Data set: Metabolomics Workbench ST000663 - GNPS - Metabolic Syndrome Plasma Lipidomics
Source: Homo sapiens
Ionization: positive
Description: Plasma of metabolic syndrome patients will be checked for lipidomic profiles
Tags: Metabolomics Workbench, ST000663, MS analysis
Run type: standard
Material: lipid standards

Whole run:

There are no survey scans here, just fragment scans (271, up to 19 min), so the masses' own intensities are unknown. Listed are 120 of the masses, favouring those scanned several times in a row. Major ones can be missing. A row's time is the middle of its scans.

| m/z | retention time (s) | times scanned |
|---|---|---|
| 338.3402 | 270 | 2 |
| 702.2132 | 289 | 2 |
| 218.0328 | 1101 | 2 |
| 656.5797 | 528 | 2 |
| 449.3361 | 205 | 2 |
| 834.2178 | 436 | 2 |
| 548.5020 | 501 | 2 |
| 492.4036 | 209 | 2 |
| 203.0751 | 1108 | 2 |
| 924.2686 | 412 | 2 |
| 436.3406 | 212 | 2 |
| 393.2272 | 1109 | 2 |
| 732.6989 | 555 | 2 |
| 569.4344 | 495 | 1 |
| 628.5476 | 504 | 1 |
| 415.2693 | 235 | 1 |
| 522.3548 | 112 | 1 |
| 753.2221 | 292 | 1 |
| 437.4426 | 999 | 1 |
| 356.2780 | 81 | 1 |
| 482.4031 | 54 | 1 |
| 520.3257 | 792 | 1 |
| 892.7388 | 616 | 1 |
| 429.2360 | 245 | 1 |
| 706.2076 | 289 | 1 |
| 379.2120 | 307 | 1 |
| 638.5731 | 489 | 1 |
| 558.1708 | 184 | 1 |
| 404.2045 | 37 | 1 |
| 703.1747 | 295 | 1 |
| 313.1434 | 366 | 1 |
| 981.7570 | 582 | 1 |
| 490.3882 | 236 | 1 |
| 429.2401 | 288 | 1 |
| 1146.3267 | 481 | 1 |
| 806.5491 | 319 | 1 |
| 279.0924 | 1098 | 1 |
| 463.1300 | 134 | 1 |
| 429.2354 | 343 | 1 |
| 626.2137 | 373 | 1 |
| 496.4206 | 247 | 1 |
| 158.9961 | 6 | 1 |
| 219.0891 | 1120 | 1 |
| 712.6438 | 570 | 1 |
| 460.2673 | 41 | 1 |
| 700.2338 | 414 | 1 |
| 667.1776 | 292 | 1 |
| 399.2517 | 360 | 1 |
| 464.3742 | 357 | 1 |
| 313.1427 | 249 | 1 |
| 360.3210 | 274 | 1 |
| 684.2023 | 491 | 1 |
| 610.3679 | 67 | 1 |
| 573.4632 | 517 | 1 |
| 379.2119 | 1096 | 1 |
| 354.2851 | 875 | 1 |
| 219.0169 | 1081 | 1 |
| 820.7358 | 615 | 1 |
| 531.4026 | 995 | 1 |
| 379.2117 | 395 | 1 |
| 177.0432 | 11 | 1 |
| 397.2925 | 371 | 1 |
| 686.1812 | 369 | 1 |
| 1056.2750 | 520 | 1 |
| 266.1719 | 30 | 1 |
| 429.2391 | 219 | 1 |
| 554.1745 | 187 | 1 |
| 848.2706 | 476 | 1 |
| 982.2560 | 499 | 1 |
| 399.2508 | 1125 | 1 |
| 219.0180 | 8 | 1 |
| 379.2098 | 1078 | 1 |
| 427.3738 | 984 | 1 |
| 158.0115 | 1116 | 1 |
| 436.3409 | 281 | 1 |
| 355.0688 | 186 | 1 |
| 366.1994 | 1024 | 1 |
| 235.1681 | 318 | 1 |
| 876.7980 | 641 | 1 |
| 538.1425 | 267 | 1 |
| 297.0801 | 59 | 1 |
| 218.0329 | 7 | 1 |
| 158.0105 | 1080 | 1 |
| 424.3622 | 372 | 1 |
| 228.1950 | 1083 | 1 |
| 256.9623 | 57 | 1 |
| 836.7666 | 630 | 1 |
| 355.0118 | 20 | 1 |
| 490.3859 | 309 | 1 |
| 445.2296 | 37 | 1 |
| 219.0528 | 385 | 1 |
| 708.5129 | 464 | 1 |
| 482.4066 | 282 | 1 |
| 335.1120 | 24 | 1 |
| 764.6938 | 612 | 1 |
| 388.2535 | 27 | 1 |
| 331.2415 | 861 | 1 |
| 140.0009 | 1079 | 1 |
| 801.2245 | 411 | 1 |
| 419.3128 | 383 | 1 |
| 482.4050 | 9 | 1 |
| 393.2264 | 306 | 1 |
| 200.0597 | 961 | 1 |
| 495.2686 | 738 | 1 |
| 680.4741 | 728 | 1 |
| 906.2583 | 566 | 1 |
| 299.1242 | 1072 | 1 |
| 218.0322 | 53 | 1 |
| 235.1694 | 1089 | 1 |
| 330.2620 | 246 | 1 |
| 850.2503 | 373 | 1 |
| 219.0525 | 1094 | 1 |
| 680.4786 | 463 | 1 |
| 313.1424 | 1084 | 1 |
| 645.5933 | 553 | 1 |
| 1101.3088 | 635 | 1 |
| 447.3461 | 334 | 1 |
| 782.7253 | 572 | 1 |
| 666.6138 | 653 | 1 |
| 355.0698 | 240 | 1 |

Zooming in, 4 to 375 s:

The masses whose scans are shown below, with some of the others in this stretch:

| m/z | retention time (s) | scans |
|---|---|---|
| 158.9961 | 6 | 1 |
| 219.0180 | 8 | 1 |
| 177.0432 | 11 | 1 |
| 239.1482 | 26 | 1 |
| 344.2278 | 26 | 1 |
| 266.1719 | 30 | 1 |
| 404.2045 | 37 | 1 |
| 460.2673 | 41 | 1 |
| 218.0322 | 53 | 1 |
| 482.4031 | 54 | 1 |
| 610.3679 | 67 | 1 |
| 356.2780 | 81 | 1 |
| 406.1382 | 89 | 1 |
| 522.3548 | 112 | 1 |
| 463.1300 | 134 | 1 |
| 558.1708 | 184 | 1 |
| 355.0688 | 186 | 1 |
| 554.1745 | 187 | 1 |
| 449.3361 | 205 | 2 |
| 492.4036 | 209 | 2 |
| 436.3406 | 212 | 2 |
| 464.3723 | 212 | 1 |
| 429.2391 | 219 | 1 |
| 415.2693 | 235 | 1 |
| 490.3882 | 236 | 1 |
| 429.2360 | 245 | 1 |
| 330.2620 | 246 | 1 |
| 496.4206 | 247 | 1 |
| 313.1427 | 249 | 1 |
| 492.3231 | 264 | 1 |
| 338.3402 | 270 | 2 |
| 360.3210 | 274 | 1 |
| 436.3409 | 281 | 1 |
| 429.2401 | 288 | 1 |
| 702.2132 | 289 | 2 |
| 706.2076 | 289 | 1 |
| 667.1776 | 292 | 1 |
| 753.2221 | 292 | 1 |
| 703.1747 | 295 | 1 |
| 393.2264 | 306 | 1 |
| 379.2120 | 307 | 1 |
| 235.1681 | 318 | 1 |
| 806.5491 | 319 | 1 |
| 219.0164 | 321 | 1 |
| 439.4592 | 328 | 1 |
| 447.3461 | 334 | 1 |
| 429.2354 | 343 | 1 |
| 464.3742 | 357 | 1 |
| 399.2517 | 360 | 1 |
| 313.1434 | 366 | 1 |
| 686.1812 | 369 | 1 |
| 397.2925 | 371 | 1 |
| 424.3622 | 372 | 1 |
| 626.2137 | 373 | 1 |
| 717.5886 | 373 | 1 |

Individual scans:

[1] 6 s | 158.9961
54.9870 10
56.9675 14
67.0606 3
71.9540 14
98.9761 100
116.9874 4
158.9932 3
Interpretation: Reads as inorganic or metal-containing ion. Confidence 0.80.

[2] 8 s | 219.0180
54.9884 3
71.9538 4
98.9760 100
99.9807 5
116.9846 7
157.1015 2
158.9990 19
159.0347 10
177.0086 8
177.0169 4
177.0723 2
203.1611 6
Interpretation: Reads as metal adduct ion. Confidence 0.66.

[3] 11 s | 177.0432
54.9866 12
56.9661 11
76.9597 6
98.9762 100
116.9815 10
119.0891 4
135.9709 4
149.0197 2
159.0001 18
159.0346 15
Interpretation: Reads as metal adduct ion. Confidence 0.84.

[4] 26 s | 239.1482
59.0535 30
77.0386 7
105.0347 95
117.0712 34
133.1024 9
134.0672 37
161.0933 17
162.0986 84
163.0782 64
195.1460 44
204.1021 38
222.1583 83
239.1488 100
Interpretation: Ion formula probably C10H23O6+. The call may need more than this one scan.

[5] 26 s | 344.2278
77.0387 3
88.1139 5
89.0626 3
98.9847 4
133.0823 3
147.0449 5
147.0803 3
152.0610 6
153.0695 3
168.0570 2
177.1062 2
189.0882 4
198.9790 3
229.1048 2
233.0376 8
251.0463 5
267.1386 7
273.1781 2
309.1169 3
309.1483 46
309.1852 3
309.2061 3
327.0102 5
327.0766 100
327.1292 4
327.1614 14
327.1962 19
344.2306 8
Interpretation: Composition C14H34NO8+; not identified further. Much of the strong signal is not assigned to this ion.

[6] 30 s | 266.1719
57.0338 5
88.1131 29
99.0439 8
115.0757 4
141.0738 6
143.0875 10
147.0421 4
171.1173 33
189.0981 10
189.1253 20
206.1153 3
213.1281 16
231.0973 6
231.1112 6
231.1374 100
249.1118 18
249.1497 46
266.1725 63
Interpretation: C13H25NNaO3+; most likely C13H25NO3 as [M+Na]+. No structure assigned. This ion alone may not settle the call. Confidence 0.81.
Peak formulas, by exact mass: 266.1725 = C13H25NNaO3+ (precursor); 189.1253 = C11H18NaO+ (loss of C2H7NO2); 171.1173 = C13H15+; 99.0439 = C5H7O2+; 88.1131 = C5H14N+; 57.0338 = C3H5O+

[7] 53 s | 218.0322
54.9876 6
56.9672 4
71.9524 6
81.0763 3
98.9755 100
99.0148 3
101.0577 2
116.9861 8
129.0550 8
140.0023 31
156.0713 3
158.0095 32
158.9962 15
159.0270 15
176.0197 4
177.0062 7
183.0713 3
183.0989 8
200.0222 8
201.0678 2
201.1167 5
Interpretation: Likely calcium adduct ion: CaC6H12NO5+. Confidence 0.62.

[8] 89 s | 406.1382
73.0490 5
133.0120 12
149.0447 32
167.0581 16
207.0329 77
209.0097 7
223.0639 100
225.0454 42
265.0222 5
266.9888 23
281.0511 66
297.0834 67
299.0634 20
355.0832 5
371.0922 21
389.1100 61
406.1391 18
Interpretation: No confident formula. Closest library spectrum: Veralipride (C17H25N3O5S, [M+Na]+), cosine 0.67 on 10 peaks; too weak to name it.

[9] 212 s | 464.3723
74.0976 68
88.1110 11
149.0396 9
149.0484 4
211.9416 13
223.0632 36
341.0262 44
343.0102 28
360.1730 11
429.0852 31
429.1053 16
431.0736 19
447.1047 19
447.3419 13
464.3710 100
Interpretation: Reads as siloxane background ion. A better scan would help confirm this. Confidence 0.93.

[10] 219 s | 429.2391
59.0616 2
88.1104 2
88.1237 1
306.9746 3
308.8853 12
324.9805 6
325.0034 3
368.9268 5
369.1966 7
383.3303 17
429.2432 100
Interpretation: Composition C24H38KO4+; not identified further. This ion alone may not settle the call.

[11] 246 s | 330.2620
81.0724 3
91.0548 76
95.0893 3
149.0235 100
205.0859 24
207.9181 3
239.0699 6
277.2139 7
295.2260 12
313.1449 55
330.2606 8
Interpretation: Composition C18H36NO4+; not identified further.

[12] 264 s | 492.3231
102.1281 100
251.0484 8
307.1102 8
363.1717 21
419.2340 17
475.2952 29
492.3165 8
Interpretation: Precursor loses NH3 to 475.2952. Formula candidates: C27H46N3O3S+, score 0.54. Under C27H46N3O3S+: fragments: 475.2952 C27H43N2O3S+, 419.2340 C23H35N2O3S+, 363.1717 C19H27N2O3S+, 307.1102 C15H19N2O3S+, 102.1281 C6H16N+. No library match.

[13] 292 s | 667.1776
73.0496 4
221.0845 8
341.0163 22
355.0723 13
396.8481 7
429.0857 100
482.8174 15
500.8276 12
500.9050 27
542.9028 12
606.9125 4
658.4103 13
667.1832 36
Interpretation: Reads as siloxane background ion. Confidence 0.95.

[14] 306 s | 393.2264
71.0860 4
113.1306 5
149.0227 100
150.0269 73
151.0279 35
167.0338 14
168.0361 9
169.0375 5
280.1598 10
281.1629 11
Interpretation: Ion formula probably C22H33O6+. The call may need more than this one scan.

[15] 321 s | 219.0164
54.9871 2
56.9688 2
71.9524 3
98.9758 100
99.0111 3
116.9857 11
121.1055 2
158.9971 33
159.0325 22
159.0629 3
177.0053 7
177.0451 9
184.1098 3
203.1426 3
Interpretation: Reads as metal adduct ion. Confidence 0.66.

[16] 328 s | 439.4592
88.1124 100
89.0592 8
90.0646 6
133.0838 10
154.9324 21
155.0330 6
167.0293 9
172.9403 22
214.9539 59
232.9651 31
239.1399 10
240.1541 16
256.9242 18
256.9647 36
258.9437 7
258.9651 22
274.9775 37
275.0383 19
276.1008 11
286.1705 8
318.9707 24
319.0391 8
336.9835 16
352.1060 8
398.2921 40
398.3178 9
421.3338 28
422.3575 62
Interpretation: Fragments with one fitting formula: 89.0592 C4H9O2+, 88.1124 C5H14N+. No confident formula. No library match.

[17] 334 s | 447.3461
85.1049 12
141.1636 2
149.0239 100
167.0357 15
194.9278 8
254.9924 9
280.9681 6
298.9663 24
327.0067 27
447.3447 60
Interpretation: C28H47O4+; most likely C28H46O4 as [M+H]+. No structure assigned. Confidence 0.93. Class: Benzene and substituted derivatives.
Peak formulas, by exact mass: 447.3447 = C28H47O4+ (precursor); 149.0239 = C8H5O3+

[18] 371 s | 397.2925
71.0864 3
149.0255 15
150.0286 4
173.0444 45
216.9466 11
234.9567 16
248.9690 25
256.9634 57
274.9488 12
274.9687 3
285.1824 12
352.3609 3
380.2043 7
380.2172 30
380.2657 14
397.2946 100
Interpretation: Precursor loses NH3 to 380.2657. Fragments with one fitting formula: 71.0864 C5H11+. No confident formula. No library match.

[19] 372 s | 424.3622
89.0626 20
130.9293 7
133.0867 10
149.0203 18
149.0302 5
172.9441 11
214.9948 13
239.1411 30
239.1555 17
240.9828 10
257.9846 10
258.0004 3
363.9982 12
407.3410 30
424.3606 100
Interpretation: Ion formula probably C22H50NO6+. The call may need more than this one scan.

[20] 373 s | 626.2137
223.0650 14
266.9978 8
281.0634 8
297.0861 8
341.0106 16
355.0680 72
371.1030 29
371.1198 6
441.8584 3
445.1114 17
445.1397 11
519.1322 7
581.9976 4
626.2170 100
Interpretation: Reads as siloxane background ion. Confidence 0.95.

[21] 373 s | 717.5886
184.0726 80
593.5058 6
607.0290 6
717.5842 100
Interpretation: C40H82N2O6P+; most likely C40H81N2O6P as [M+H]+. No structure assigned. Confidence 0.90. Class: Sphingolipids.
Peak formulas, by exact mass: 717.5842 = C40H82N2O6P+ (precursor); 184.0726 = C5H15NO4P+

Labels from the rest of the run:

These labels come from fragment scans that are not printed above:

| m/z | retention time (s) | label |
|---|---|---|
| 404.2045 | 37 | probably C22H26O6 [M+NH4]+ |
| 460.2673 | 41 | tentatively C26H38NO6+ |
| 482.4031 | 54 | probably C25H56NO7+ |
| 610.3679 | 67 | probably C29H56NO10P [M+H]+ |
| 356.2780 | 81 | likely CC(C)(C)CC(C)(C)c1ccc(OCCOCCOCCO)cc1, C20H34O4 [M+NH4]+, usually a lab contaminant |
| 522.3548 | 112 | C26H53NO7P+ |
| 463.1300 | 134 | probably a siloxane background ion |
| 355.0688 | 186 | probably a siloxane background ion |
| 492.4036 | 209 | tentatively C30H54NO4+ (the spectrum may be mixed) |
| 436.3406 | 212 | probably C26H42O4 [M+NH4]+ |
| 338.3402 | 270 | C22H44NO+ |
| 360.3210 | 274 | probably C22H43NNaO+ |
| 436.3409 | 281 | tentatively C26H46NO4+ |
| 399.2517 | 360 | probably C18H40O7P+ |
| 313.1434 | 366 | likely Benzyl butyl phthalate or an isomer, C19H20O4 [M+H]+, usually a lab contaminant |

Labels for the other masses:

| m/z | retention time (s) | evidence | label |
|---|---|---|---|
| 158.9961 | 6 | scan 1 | probably an inorganic or metal-containing ion |
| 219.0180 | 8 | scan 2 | probably a metal adduct ion |
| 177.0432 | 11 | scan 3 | probably a metal adduct ion |
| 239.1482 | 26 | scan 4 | tentatively C10H23O6+ |
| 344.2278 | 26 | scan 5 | probably C14H34NO8+ (the spectrum may be mixed) |
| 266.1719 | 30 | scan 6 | probably C13H25NO3 [M+Na]+ |
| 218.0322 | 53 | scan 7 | probably a calcium adduct ion |
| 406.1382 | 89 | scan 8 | unknown |
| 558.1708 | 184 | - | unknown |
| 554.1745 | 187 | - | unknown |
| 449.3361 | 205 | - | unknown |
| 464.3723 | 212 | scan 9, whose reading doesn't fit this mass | unknown |
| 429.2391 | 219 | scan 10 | probably C24H38KO4+ |
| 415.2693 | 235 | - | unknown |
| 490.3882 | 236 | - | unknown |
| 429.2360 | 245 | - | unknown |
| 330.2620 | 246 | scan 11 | probably C18H36NO4+ |
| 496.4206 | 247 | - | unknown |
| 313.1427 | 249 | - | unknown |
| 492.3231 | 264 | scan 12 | unknown |
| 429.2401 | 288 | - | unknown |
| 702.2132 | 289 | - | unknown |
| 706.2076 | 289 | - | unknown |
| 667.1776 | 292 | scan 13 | probably a siloxane background ion |
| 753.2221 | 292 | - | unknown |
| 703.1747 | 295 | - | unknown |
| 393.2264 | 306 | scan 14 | tentatively C22H33O6+ |
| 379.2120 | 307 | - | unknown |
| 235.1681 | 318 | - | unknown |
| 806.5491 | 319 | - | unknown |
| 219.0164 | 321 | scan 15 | probably a metal adduct ion |
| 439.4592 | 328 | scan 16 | unknown |
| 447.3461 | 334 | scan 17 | probably C28H46O4 [M+H]+ |
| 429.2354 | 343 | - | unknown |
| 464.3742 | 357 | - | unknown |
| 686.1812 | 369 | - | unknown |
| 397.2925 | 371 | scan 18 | unknown |
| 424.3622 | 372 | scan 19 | tentatively C22H50NO6+ |
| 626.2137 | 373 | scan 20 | probably a siloxane background ion |
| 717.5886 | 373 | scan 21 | probably C40H81N2O6P [M+H]+ |